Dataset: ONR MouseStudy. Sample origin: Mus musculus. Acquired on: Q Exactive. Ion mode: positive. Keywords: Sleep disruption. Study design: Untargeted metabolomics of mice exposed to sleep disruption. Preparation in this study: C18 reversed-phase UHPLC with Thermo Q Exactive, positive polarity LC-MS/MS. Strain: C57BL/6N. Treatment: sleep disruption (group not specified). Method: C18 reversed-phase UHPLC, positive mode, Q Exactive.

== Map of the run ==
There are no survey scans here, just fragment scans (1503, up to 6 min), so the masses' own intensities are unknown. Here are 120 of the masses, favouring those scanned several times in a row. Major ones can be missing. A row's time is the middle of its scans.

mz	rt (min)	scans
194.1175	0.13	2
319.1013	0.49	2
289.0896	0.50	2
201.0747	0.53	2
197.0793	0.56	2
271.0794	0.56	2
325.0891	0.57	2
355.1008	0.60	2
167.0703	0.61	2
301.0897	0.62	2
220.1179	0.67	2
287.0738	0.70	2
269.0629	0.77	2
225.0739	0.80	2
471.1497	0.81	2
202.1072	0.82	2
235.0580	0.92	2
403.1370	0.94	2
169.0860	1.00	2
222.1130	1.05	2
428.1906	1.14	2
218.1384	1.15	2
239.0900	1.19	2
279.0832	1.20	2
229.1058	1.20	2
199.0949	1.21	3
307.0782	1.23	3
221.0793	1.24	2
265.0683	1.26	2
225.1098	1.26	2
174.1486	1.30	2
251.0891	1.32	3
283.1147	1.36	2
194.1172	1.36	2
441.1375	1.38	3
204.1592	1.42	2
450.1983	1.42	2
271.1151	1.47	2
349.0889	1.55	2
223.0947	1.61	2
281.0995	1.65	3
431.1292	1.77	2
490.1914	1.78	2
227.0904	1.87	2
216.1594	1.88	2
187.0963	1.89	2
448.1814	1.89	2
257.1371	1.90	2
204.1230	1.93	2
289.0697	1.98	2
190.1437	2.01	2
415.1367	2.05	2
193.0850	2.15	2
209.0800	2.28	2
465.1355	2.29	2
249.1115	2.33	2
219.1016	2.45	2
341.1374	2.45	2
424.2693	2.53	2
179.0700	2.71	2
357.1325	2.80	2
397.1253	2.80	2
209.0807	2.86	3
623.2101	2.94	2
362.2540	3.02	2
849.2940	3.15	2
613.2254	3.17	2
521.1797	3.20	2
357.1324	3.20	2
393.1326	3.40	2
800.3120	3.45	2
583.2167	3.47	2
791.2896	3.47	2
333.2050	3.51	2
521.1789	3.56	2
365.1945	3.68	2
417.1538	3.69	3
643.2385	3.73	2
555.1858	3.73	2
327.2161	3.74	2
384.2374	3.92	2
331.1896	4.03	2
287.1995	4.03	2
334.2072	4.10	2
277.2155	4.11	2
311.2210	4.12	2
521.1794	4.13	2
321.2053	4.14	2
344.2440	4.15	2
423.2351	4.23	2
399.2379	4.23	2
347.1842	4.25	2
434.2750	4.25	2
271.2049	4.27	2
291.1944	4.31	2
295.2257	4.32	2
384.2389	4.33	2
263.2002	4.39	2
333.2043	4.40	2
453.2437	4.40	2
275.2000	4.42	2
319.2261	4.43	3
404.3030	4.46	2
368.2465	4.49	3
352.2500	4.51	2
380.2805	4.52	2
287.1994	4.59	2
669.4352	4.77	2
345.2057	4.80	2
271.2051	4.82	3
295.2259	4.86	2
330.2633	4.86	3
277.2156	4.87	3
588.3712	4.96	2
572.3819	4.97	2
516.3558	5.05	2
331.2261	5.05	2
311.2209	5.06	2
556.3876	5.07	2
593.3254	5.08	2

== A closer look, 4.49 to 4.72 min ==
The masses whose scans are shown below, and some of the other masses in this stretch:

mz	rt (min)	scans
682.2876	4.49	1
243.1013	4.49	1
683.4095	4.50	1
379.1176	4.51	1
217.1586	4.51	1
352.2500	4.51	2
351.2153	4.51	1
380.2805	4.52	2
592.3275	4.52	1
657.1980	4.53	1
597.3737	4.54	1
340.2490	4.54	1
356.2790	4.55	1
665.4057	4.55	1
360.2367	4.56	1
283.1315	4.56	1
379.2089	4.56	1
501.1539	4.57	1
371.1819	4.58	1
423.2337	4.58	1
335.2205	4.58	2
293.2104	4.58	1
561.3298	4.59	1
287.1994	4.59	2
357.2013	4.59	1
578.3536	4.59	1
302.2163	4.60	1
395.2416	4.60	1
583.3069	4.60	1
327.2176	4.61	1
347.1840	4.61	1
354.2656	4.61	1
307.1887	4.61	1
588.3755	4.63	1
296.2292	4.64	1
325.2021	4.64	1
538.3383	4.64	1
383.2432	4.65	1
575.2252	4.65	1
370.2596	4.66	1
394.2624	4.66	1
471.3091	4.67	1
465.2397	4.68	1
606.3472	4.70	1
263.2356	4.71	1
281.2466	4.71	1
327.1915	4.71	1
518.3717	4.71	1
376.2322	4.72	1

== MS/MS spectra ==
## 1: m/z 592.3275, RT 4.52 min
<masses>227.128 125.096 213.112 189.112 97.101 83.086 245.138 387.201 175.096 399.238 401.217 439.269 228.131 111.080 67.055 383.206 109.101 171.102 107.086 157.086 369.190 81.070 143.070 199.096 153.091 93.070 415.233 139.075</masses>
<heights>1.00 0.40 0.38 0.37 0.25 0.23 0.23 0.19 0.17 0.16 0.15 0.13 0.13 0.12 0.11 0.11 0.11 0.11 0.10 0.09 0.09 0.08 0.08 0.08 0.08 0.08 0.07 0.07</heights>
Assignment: Ion formula probably C28H50NO12+.
Peaks: m/z 67.055 C5H7+; m/z 81.070 C6H9+; m/z 83.086 C6H11+; m/z 93.070 C7H9+; m/z 97.101 C7H13+; m/z 107.086 C8H11+; m/z 109.101 C8H13+; m/z 111.080 C7H11O+; m/z 125.096 C8H13O+; m/z 139.075 C8H11O2+; m/z 143.070 C7H11O3+; m/z 153.091 C9H13O2+; m/z 157.086 C8H13O3+; m/z 171.102 C9H15O3+; m/z 175.096 C8H15O4+; m/z 189.112 C9H17O4+; m/z 199.096 C10H15O4+; m/z 213.112 C11H17O4+; m/z 227.128 C12H19O4+; m/z 245.138 C12H21O5+; m/z 369.190 C19H29O7+; m/z 383.206 C20H31O7+; m/z 387.201 C19H31O8+; m/z 399.238 C21H35O7+; m/z 401.217 C20H33O8+; m/z 415.233 C21H35O8+; m/z 439.269 C24H39O7+

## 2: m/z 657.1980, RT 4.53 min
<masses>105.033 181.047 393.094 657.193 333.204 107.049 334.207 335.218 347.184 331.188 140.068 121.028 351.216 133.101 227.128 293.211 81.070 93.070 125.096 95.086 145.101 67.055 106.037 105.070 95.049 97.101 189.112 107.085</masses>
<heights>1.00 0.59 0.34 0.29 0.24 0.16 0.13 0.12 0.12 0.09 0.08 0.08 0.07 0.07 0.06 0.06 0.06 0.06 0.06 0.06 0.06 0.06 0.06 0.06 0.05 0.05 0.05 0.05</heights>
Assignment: Low-mass fragments fit 145.101 C11H13+, 133.101 C10H13+, 107.085 C8H11+, 105.070 C8H9+, 97.101 C7H13+, 95.086 C7H11+, 93.070 C7H9+, 81.070 C6H9+, 67.055 C5H7+. Formula: undetermined. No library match.

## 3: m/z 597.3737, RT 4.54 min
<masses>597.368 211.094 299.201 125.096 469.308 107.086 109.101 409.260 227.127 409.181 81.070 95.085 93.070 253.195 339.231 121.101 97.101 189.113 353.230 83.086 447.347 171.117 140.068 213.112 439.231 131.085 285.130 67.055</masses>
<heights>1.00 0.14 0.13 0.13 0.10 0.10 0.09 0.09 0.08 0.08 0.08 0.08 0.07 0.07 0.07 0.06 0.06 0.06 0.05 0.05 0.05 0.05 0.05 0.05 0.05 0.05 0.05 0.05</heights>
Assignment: Low-mass fragments fit 171.117 C13H15+, 131.085 C10H11+, 121.101 C9H13+, 109.101 C8H13+, 107.086 C8H11+, 97.101 C7H13+, 95.085 C7H11+, 93.070 C7H9+, 83.086 C6H11+, 81.070 C6H9+, 67.055 C5H7+. Formula candidates: C34H54NaO7+ 0.10. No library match.

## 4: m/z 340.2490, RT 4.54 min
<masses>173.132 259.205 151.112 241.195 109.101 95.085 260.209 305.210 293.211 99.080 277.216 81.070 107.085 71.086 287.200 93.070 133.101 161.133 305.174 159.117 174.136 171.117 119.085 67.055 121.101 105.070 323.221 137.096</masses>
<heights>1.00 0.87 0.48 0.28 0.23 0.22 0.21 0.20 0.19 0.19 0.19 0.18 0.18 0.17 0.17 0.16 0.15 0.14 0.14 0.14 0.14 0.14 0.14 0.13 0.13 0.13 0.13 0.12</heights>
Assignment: Likely formula C19H30O4 ([M+NH4]+, ion C19H34NO4+).
Peaks: m/z 67.055 C5H7+; m/z 71.086 C5H11+; m/z 81.070 C6H9+; m/z 93.070 C7H9+; m/z 95.085 C7H11+; m/z 99.080 C6H11O+; m/z 105.070 C8H9+; m/z 107.085 C8H11+; m/z 109.101 C8H13+; m/z 119.085 C9H11+; m/z 121.101 C9H13+; m/z 133.101 C10H13+; m/z 137.096 C9H13O+; m/z 151.112 C10H15O+; m/z 159.117 C12H15+; m/z 161.133 C12H17+; m/z 171.117 C13H15+; m/z 173.132 C13H17+; m/z 241.195 C18H25+; m/z 259.205 C18H27O+; m/z 277.216 C18H29O2+; m/z 287.200 C19H27O2+; m/z 293.211 C18H29O3+; m/z 305.210 C19H29O3+; m/z 323.221 C19H31O4+

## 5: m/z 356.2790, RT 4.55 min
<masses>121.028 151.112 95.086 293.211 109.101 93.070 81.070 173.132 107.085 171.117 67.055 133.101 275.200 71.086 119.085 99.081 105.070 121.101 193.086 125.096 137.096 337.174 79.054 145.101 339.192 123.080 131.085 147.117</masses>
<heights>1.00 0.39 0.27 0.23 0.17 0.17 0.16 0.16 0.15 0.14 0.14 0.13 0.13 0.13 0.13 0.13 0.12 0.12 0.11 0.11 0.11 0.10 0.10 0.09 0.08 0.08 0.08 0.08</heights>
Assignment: Likely formula C20H34O4 ([M+NH4]+, ion C20H38NO4+).
Peaks: m/z 67.055 C5H7+; m/z 71.086 C5H11+; m/z 79.054 C6H7+; m/z 81.070 C6H9+; m/z 93.070 C7H9+; m/z 95.086 C7H11+; m/z 99.081 C6H11O+; m/z 105.070 C8H9+; m/z 107.085 C8H11+; m/z 109.101 C8H13+; m/z 119.085 C9H11+; m/z 121.028 C7H5O2+; m/z 121.101 C9H13+; m/z 123.080 C8H11O+; m/z 125.096 C8H13O+; m/z 131.085 C10H11+; m/z 133.101 C10H13+; m/z 137.096 C9H13O+; m/z 145.101 C11H13+; m/z 147.117 C11H15+; m/z 151.112 C10H15O+; m/z 171.117 C13H15+; m/z 173.132 C13H17+; m/z 193.086 C11H13O3+; m/z 275.200 C18H27O2+; m/z 293.211 C18H29O3+

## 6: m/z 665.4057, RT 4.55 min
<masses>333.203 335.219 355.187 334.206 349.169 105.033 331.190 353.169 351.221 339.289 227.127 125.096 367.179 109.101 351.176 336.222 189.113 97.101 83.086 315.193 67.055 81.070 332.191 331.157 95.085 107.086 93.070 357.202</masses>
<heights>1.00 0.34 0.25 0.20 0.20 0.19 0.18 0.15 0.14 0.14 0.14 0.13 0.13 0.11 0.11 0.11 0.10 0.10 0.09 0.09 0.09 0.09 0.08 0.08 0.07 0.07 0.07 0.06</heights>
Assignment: Low-mass fragments fit 109.101 C8H13+, 107.086 C8H11+, 97.101 C7H13+, 95.085 C7H11+, 93.070 C7H9+, 83.086 C6H11+, 81.070 C6H9+, 67.055 C5H7+. Formula: undetermined. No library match.

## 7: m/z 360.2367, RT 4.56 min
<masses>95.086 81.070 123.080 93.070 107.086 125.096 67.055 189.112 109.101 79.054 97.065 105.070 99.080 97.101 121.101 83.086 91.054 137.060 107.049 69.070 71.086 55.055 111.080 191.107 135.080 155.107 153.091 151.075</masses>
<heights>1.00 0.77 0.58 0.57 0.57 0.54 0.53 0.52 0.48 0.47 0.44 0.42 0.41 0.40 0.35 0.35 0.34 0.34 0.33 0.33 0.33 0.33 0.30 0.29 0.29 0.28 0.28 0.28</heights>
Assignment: Formula only (level 4): C18H30O6, [M+NH4]+.
Peaks: m/z 55.055 C4H7+; m/z 67.055 C5H7+; m/z 69.070 C5H9+; m/z 71.086 C5H11+; m/z 79.054 C6H7+; m/z 81.070 C6H9+; m/z 83.086 C6H11+; m/z 91.054 C7H7+; m/z 93.070 C7H9+; m/z 95.086 C7H11+; m/z 97.065 C6H9O+; m/z 97.101 C7H13+; m/z 99.080 C6H11O+; m/z 105.070 C8H9+; m/z 107.049 C7H7O+; m/z 107.086 C8H11+; m/z 109.101 C8H13+; m/z 111.080 C7H11O+; m/z 121.101 C9H13+; m/z 123.080 C8H11O+; m/z 125.096 C8H13O+; m/z 135.080 C9H11O+; m/z 137.060 C8H9O2+; m/z 151.075 C9H11O2+; m/z 153.091 C9H13O2+; m/z 155.107 C9H15O2+; m/z 189.112 C9H17O4+; m/z 191.107 C12H15O2+

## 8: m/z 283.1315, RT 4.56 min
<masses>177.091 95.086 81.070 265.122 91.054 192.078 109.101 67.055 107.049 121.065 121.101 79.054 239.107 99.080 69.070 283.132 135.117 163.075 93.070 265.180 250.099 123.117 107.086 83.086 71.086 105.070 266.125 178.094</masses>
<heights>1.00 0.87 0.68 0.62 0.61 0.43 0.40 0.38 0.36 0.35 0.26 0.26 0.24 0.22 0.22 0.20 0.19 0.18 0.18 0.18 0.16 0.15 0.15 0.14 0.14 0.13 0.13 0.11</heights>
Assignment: The ion is C18H19O3+.
Peaks: m/z 67.055 C5H7+; m/z 69.070 C5H9+; m/z 71.086 C5H11+; m/z 79.054 C6H7+; m/z 81.070 C6H9+; m/z 83.086 C6H11+; m/z 91.054 C7H7+; m/z 93.070 C7H9+; m/z 95.086 C7H11+; m/z 99.080 C6H11O+; m/z 105.070 C8H9+; m/z 107.049 C7H7O+; m/z 107.086 C8H11+; m/z 109.101 C8H13+; m/z 121.065 C8H9O+; m/z 121.101 C9H13+; m/z 135.117 C10H15+; m/z 163.075 C10H11O2+; m/z 177.091 C11H13O2+; m/z 192.078 C11H12O3+•; m/z 239.107 C16H15O2+; m/z 250.099 C17H14O2+•; m/z 265.122 C18H17O2+; m/z 283.132 precursor

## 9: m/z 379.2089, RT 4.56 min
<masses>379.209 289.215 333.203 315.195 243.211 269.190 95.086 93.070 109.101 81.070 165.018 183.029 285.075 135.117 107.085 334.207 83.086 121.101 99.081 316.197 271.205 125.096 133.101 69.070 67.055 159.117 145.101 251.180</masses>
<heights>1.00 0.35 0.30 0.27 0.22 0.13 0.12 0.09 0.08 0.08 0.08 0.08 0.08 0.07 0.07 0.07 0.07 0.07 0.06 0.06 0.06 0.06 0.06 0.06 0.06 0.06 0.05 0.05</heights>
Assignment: Ion formula probably C19H32NaO6+. This ion alone may not settle the call.
Peaks: m/z 67.055 C5H7+; m/z 69.070 C5H9+; m/z 81.070 C6H9+; m/z 83.086 C6H11+; m/z 93.070 C7H9+; m/z 95.086 C7H11+; m/z 99.081 C6H11O+; m/z 107.085 C8H11+; m/z 109.101 C8H13+; m/z 121.101 C9H13+; m/z 125.096 C8H13O+; m/z 133.101 C10H13+; m/z 135.117 C10H15+; m/z 145.101 C11H13+; m/z 159.117 C12H15+; m/z 165.018 C8H5O4+; m/z 183.029 C8H7O5+; m/z 243.211 C18H27+; m/z 315.195 C18H28NaO3+; m/z 333.203 C18H30NaO4+; m/z 379.209 precursor

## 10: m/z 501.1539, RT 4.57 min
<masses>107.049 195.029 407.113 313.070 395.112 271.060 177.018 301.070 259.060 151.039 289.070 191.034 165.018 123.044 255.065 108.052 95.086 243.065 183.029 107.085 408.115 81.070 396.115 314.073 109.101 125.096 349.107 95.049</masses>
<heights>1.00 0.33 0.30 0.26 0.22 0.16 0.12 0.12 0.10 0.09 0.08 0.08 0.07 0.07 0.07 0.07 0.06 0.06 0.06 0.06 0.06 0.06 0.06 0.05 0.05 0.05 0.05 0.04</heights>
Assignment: Likely formula C29H24O8 ([M+H]+, ion C29H25O8+). Class: Diarylheptanoids.
Peaks: m/z 81.070 C6H9+; m/z 95.049 C6H7O+; m/z 95.086 C7H11+; m/z 107.049 C7H7O+; m/z 107.085 C8H11+; m/z 109.101 C8H13+; m/z 123.044 C7H7O2+; m/z 125.096 C8H13O+; m/z 151.039 C8H7O3+; m/z 165.018 C8H5O4+; m/z 177.018 C9H5O4+; m/z 183.029 C8H7O5+; m/z 191.034 C10H7O4+; m/z 195.029 C9H7O5+; m/z 243.065 C14H11O4+; m/z 255.065 C15H11O4+; m/z 259.060 C14H11O5+; m/z 271.060 C15H11O5+; m/z 289.070 C15H13O6+; m/z 301.070 C16H13O6+; m/z 313.070 C17H13O6+; m/z 349.107 C21H17O5+; m/z 395.112 C22H19O7+; m/z 407.113 C23H19O7+
Candidates for C29H24O8 [M+H]+, with the chance of each: gericudranin D, O=C1c2c(O)c(Cc3ccc(O)cc3)c(O)c(Cc3ccc(O)cc3)c2OC(c2ccc(O)cc2)C1O 0.13; none of these 0.87

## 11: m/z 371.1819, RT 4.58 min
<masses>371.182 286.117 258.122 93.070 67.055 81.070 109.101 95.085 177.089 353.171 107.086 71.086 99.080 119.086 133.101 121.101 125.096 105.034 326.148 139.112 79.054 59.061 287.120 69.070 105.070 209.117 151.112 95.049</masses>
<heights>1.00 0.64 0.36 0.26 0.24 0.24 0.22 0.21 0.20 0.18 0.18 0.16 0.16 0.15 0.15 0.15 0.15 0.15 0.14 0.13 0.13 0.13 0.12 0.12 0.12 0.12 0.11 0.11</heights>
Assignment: Ion formula probably C20H28NaO5+. This ion alone may not settle the call.
Peaks: m/z 67.055 C5H7+; m/z 69.070 C5H9+; m/z 71.086 C5H11+; m/z 79.054 C6H7+; m/z 81.070 C6H9+; m/z 93.070 C7H9+; m/z 95.049 C6H7O+; m/z 95.085 C7H11+; m/z 99.080 C6H11O+; m/z 105.034 C7H5O+; m/z 105.070 C8H9+; m/z 107.086 C8H11+; m/z 109.101 C8H13+; m/z 119.086 C9H11+; m/z 121.101 C9H13+; m/z 125.096 C8H13O+; m/z 133.101 C10H13+; m/z 139.112 C9H15O+; m/z 151.112 C10H15O+; m/z 177.089 C9H14NaO2+; m/z 209.117 C12H17O3+; m/z 258.122 C14H19NaO3+•; m/z 286.117 C15H19NaO4+•; m/z 326.148 C18H23NaO4+•; m/z 353.171 C20H26NaO4+; m/z 371.182 precursor

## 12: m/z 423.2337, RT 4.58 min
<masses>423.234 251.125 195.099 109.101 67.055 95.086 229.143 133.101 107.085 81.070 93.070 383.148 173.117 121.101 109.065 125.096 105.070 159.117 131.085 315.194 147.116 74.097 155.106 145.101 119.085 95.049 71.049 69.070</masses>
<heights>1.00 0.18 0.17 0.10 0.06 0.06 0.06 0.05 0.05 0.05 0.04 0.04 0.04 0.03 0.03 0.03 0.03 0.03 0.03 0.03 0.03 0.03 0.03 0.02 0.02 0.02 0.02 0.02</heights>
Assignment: Likely formula C21H36O7 ([M+Na]+, ion C21H36NaO7+). Class: Glycerolipids.
Peaks: m/z 67.055 C5H7+; m/z 69.070 C5H9+; m/z 71.049 C4H7O+; m/z 81.070 C6H9+; m/z 93.070 C7H9+; m/z 95.049 C6H7O+; m/z 95.086 C7H11+; m/z 105.070 C8H9+; m/z 107.085 C8H11+; m/z 109.065 C7H9O+; m/z 109.101 C8H13+; m/z 119.085 C9H11+; m/z 121.101 C9H13+; m/z 125.096 C8H13O+; m/z 131.085 C10H11+; m/z 133.101 C10H13+; m/z 145.101 C11H13+; m/z 147.116 C11H15+; m/z 155.106 C9H15O2+; m/z 159.117 C12H15+; m/z 173.117 C9H17O3+; m/z 195.099 C9H16NaO3+; m/z 229.143 C12H21O4+; m/z 251.125 C12H20NaO4+; m/z 423.234 precursor

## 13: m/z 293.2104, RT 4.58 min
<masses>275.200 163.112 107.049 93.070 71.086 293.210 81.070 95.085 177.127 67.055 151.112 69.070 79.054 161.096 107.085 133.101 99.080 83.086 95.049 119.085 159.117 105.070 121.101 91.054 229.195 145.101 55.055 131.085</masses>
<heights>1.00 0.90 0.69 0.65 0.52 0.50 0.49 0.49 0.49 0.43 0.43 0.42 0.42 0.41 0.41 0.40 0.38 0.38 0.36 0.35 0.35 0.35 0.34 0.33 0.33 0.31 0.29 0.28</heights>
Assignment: The ion is C18H29O3+.
Peaks: m/z 55.055 C4H7+; m/z 67.055 C5H7+; m/z 69.070 C5H9+; m/z 71.086 C5H11+; m/z 79.054 C6H7+; m/z 81.070 C6H9+; m/z 83.086 C6H11+; m/z 91.054 C7H7+; m/z 93.070 C7H9+; m/z 95.049 C6H7O+; m/z 95.085 C7H11+; m/z 99.080 C6H11O+; m/z 105.070 C8H9+; m/z 107.049 C7H7O+; m/z 107.085 C8H11+; m/z 119.085 C9H11+; m/z 121.101 C9H13+; m/z 131.085 C10H11+; m/z 133.101 C10H13+; m/z 145.101 C11H13+; m/z 151.112 C10H15O+; m/z 159.117 C12H15+; m/z 161.096 C11H13O+; m/z 163.112 C11H15O+; m/z 177.127 C12H17O+; m/z 229.195 C17H25+; m/z 275.200 C18H27O2+; m/z 293.210 precursor

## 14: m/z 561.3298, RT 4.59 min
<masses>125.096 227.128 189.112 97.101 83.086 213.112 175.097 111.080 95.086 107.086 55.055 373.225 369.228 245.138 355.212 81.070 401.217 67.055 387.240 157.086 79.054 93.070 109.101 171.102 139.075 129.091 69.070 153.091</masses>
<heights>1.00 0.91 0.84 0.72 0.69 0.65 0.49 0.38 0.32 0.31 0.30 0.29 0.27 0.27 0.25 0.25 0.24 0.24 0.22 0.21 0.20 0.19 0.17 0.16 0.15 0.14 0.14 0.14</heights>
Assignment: Ion formula probably C28H49O11+.
Peaks: m/z 55.055 C4H7+; m/z 67.055 C5H7+; m/z 69.070 C5H9+; m/z 79.054 C6H7+; m/z 81.070 C6H9+; m/z 83.086 C6H11+; m/z 93.070 C7H9+; m/z 95.086 C7H11+; m/z 97.101 C7H13+; m/z 107.086 C8H11+; m/z 109.101 C8H13+; m/z 111.080 C7H11O+; m/z 125.096 C8H13O+; m/z 129.091 C7H13O2+; m/z 139.075 C8H11O2+; m/z 153.091 C9H13O2+; m/z 157.086 C8H13O3+; m/z 171.102 C9H15O3+; m/z 175.097 C8H15O4+; m/z 189.112 C9H17O4+; m/z 213.112 C11H17O4+; m/z 227.128 C12H19O4+; m/z 245.138 C12H21O5+; m/z 355.212 C19H31O6+; m/z 369.228 C20H33O6+; m/z 387.240 C20H35O7+; m/z 401.217 C20H33O8+

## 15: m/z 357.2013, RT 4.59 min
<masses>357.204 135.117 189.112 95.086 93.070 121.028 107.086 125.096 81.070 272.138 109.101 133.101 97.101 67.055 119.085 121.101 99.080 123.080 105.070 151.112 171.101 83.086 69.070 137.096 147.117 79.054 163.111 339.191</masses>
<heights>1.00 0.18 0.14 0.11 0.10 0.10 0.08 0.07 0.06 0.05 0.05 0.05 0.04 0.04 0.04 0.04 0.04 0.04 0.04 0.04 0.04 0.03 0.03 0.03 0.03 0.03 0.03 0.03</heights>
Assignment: Likely formula C20H30O4 ([M+Na]+, ion C20H30NaO4+). This scan alone may not settle the call.
Peaks: m/z 67.055 C5H7+; m/z 69.070 C5H9+; m/z 79.054 C6H7+; m/z 81.070 C6H9+; m/z 83.086 C6H11+; m/z 93.070 C7H9+; m/z 95.086 C7H11+; m/z 97.101 C7H13+; m/z 99.080 C6H11O+; m/z 105.070 C8H9+; m/z 107.086 C8H11+; m/z 109.101 C8H13+; m/z 119.085 C9H11+; m/z 121.028 C7H5O2+; m/z 121.101 C9H13+; m/z 123.080 C8H11O+; m/z 125.096 C8H13O+; m/z 133.101 C10H13+; m/z 135.117 C10H15+; m/z 137.096 C9H13O+; m/z 147.117 C11H15+; m/z 151.112 C10H15O+; m/z 163.111 C11H15O+; m/z 171.101 C9H15O3+; m/z 189.112 C9H17O4+; m/z 272.138 C15H21NaO3+•; m/z 339.191 C20H28NaO3+; m/z 357.204 precursor

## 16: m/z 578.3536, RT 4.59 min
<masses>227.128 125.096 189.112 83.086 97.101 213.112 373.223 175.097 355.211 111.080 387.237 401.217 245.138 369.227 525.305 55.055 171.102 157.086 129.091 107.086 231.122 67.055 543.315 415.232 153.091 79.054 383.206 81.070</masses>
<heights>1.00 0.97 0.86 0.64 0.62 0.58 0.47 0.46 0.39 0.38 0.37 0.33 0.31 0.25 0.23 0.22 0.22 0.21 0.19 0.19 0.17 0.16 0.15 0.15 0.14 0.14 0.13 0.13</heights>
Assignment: Ion formula probably C28H52NO11+.
Peaks: m/z 55.055 C4H7+; m/z 67.055 C5H7+; m/z 79.054 C6H7+; m/z 81.070 C6H9+; m/z 83.086 C6H11+; m/z 97.101 C7H13+; m/z 107.086 C8H11+; m/z 111.080 C7H11O+; m/z 125.096 C8H13O+; m/z 129.091 C7H13O2+; m/z 153.091 C9H13O2+; m/z 157.086 C8H13O3+; m/z 171.102 C9H15O3+; m/z 175.097 C8H15O4+; m/z 189.112 C9H17O4+; m/z 213.112 C11H17O4+; m/z 227.128 C12H19O4+; m/z 231.122 C11H19O5+; m/z 245.138 C12H21O5+; m/z 355.211 C19H31O6+; m/z 369.227 C20H33O6+; m/z 373.223 C19H33O7+; m/z 387.237 C20H35O7+; m/z 401.217 C20H33O8+; m/z 415.232 C21H35O8+; m/z 525.305 C28H45O9+; m/z 543.315 C28H47O10+

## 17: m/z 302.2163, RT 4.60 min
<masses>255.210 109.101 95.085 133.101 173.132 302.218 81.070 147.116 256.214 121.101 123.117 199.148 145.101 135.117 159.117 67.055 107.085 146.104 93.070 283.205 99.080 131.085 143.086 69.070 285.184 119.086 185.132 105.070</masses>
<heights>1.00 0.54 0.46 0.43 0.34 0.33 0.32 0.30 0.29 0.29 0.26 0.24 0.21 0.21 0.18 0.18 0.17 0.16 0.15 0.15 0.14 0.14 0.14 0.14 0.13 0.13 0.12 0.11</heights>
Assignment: Ion formula probably C16H32NO2S+. This scan alone may not settle the call.
Peaks: m/z 67.055 C5H7+; m/z 69.070 C5H9+; m/z 81.070 C6H9+; m/z 93.070 C7H9+; m/z 95.085 C7H11+; m/z 99.080 C6H11O+; m/z 105.070 C8H9+; m/z 107.085 C8H11+; m/z 109.101 C8H13+; m/z 119.086 C9H11+; m/z 121.101 C9H13+; m/z 123.117 C9H15+; m/z 131.085 C10H11+; m/z 133.101 C10H13+; m/z 135.117 C10H15+; m/z 143.086 C11H11+; m/z 145.101 C11H13+; m/z 147.116 C11H15+; m/z 159.117 C12H15+; m/z 173.132 C13H17+; m/z 302.218 precursor

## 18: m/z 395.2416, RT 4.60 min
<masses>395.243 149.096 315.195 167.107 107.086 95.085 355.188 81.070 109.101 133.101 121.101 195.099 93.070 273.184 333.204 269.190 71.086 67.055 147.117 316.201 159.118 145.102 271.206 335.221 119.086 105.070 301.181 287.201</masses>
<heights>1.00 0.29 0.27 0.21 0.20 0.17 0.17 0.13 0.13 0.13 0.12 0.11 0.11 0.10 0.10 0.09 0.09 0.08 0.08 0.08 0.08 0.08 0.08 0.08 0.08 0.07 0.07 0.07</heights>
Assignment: Ion formula probably C22H35O6+.
Peaks: m/z 67.055 C5H7+; m/z 71.086 C5H11+; m/z 81.070 C6H9+; m/z 93.070 C7H9+; m/z 95.085 C7H11+; m/z 105.070 C8H9+; m/z 107.086 C8H11+; m/z 109.101 C8H13+; m/z 119.086 C9H11+; m/z 121.101 C9H13+; m/z 133.101 C10H13+; m/z 145.102 C11H13+; m/z 147.117 C11H15+; m/z 149.096 C10H13O+; m/z 159.118 C12H15+; m/z 167.107 C10H15O2+; m/z 269.190 C19H25O+; m/z 271.206 C19H27O+; m/z 273.184 C18H25O2+; m/z 287.201 C19H27O2+; m/z 301.181 C19H25O3+; m/z 315.195 C20H27O3+; m/z 333.204 C20H29O4+; m/z 335.221 C20H31O4+; m/z 395.243 precursor

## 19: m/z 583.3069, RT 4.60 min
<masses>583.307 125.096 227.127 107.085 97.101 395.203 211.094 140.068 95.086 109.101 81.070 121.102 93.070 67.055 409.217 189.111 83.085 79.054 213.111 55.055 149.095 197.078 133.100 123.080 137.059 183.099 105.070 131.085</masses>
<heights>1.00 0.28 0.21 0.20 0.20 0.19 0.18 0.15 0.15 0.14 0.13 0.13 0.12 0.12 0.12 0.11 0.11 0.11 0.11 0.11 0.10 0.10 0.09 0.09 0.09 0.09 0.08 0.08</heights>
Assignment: Ion formula probably C28H48NaO11+.
Peaks: m/z 55.055 C4H7+; m/z 67.055 C5H7+; m/z 79.054 C6H7+; m/z 81.070 C6H9+; m/z 83.085 C6H11+; m/z 93.070 C7H9+; m/z 95.086 C7H11+; m/z 97.101 C7H13+; m/z 105.070 C8H9+; m/z 107.085 C8H11+; m/z 109.101 C8H13+; m/z 121.102 C9H13+; m/z 123.080 C8H11O+; m/z 125.096 C8H13O+; m/z 131.085 C10H11+; m/z 133.100 C10H13+; m/z 137.059 C8H9O2+; m/z 149.095 C10H13O+; m/z 183.099 C8H16NaO3+; m/z 189.111 C9H17O4+; m/z 197.078 C8H14NaO4+; m/z 211.094 C9H16NaO4+; m/z 213.111 C11H17O4+; m/z 227.127 C12H19O4+; m/z 395.203 C19H32NaO7+; m/z 409.217 C20H34NaO7+; m/z 583.307 precursor

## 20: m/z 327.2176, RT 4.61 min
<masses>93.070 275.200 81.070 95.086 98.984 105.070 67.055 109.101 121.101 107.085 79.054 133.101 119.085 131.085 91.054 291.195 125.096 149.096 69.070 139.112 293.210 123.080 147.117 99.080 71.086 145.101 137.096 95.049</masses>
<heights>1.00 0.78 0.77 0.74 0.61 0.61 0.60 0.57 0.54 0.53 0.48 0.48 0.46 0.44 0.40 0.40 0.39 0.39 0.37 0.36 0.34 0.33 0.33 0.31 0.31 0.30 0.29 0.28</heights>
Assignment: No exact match. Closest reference: FA 18:2;O3 ([M+H-H2O]+ 311.2217), shifted by +15.9949 (+O). Ion formula C18H31O5+. Suggests an extra oxygen (hydroxylated or oxidized form). Treat the relationship as a lead only.
Peaks: m/z 67.055 C5H7+; m/z 69.070 C5H9+; m/z 79.054 C6H7+; m/z 81.070 C6H9+; m/z 91.054 C7H7+; m/z 93.070 C7H9+; m/z 95.049 C6H7O+; m/z 95.086 C7H11+; m/z 99.080 C6H11O+; m/z 105.070 C8H9+; m/z 107.085 C8H11+; m/z 109.101 C8H13+; m/z 119.085 C9H11+; m/z 121.101 C9H13+; m/z 123.080 C8H11O+; m/z 125.096 C8H13O+; m/z 131.085 C10H11+; m/z 133.101 C10H13+; m/z 137.096 C9H13O+; m/z 139.112 C9H15O+; m/z 145.101 C11H13+; m/z 147.117 C11H15+; m/z 149.096 C10H13O+; m/z 291.195 C18H27O3+

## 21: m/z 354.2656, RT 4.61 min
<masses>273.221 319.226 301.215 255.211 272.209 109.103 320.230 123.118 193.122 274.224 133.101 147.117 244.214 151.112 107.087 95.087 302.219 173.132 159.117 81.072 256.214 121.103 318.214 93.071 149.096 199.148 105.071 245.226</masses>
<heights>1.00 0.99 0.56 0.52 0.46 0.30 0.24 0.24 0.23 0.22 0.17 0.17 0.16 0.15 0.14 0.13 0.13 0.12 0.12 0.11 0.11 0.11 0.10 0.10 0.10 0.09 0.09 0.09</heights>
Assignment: Likely formula C20H32O4 ([M+NH4]+, ion C20H36NO4+).
Peaks: m/z 133.101 C10H13+; m/z 147.117 C11H15+; m/z 149.096 C10H13O+; m/z 151.112 C10H15O+; m/z 159.117 C12H15+; m/z 173.132 C13H17+; m/z 193.122 C12H17O2+; m/z 245.226 C18H29+; m/z 255.211 C19H27+; m/z 273.221 C19H29O+; m/z 301.215 C20H29O2+; m/z 319.226 C20H31O3+

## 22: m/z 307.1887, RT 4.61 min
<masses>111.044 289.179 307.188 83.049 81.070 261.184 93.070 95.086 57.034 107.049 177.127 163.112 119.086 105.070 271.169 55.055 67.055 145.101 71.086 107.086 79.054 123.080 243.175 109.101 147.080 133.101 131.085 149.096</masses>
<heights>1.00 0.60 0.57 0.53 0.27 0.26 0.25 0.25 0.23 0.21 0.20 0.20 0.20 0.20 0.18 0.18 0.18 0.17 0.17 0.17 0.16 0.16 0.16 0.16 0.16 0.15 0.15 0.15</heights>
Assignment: The ion is C18H27O4+.
Peaks: m/z 55.055 C4H7+; m/z 57.034 C3H5O+; m/z 67.055 C5H7+; m/z 71.086 C5H11+; m/z 79.054 C6H7+; m/z 81.070 C6H9+; m/z 83.049 C5H7O+; m/z 93.070 C7H9+; m/z 95.086 C7H11+; m/z 105.070 C8H9+; m/z 107.049 C7H7O+; m/z 107.086 C8H11+; m/z 109.101 C8H13+; m/z 111.044 C6H7O2+; m/z 119.086 C9H11+; m/z 123.080 C8H11O+; m/z 131.085 C10H11+; m/z 133.101 C10H13+; m/z 145.101 C11H13+; m/z 147.080 C10H11O+; m/z 149.096 C10H13O+; m/z 163.112 C11H15O+; m/z 177.127 C12H17O+; m/z 243.175 C17H23O+; m/z 261.184 C17H25O2+; m/z 271.169 C18H23O2+; m/z 289.179 C18H25O3+; m/z 307.188 precursor

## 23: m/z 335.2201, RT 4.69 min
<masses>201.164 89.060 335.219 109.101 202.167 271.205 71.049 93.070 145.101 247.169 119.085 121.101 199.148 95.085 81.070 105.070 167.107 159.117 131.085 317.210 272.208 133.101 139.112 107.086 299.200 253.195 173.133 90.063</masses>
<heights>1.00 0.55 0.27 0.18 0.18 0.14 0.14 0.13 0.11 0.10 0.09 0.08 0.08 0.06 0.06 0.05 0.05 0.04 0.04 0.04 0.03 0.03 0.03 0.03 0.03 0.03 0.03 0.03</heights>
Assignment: Elutes with scan 15, and together they fit one molecule, C20H30O4, as [M+Na]+ there and [M+H]+ here. The ion is then C20H31O4+.
Peaks: m/z 71.049 C4H7O+; m/z 81.070 C6H9+; m/z 93.070 C7H9+; m/z 95.085 C7H11+; m/z 105.070 C8H9+; m/z 109.101 C8H13+; m/z 119.085 C9H11+; m/z 121.101 C9H13+; m/z 145.101 C11H13+; m/z 159.117 C12H15+; m/z 167.107 C10H15O2+; m/z 199.148 C15H19+; m/z 201.164 C15H21+; m/z 247.169 C16H23O2+; m/z 271.205 C19H27O+; m/z 335.219 precursor

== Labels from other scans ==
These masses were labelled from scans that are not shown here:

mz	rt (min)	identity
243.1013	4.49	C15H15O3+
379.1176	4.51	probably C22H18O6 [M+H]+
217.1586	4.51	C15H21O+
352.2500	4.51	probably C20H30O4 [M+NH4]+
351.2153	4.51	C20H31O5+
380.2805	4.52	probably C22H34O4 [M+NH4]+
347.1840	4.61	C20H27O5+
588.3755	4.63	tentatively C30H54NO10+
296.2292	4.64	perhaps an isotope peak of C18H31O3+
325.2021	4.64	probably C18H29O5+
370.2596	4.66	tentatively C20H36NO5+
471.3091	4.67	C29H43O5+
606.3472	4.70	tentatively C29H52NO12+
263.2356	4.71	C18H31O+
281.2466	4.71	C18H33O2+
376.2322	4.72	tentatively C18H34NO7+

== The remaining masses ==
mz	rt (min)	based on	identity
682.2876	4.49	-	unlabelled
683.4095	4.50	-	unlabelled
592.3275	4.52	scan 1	tentatively C28H50NO12+
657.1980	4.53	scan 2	unlabelled
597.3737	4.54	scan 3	unlabelled
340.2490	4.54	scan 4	probably C19H30O4 [M+NH4]+
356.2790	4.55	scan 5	probably C20H34O4 [M+NH4]+
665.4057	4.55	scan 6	unlabelled
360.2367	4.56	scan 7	probably C18H30O6 [M+NH4]+
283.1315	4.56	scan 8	C18H19O3+
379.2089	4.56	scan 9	tentatively C19H32NaO6+
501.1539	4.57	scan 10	probably C29H24O8 [M+H]+
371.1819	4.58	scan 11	tentatively C20H28NaO5+
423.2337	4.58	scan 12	probably C21H36O7 [M+Na]+
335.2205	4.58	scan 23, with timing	probably [M+H]+ of the molecule that gives 357.2013 (C20H30O4)
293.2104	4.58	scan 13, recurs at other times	C18H29O3+ (perhaps background, or a peak's tail)
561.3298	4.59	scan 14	tentatively C28H49O11+
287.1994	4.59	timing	probably [M+H-2H2O]+ of the molecule that gives 340.2490 (C19H30O4)
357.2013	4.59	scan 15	probably C20H30O4 [M+Na]+
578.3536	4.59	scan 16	tentatively C28H52NO11+
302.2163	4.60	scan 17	tentatively C16H32NO2S+
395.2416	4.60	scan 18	tentatively C22H35O6+
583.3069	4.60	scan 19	tentatively C28H48NaO11+
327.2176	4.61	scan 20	C18H31O5+
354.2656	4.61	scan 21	probably C20H32O4 [M+NH4]+
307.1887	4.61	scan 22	C18H27O4+
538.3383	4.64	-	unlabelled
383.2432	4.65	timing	probably [M+H-H2O]+ of the molecule that gives 423.2337 (C21H36O7)
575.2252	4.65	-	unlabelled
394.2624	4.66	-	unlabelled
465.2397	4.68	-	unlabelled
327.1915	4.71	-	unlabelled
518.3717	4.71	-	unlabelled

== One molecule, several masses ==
- At 4.54 min, 2 masses probably come from one molecule, C19H30O4: 340.2490 [M+NH4]+ and 287.1994 [M+H-2H2O]+.
- At 4.58 min, 2 masses probably come from one molecule, C21H36O7: 423.2337 [M+Na]+ and 383.2432 [M+H-H2O]+.
- At 4.59 min, 2 masses probably come from one molecule, C20H30O4: 357.2013 [M+Na]+ and 335.2205 [M+H]+.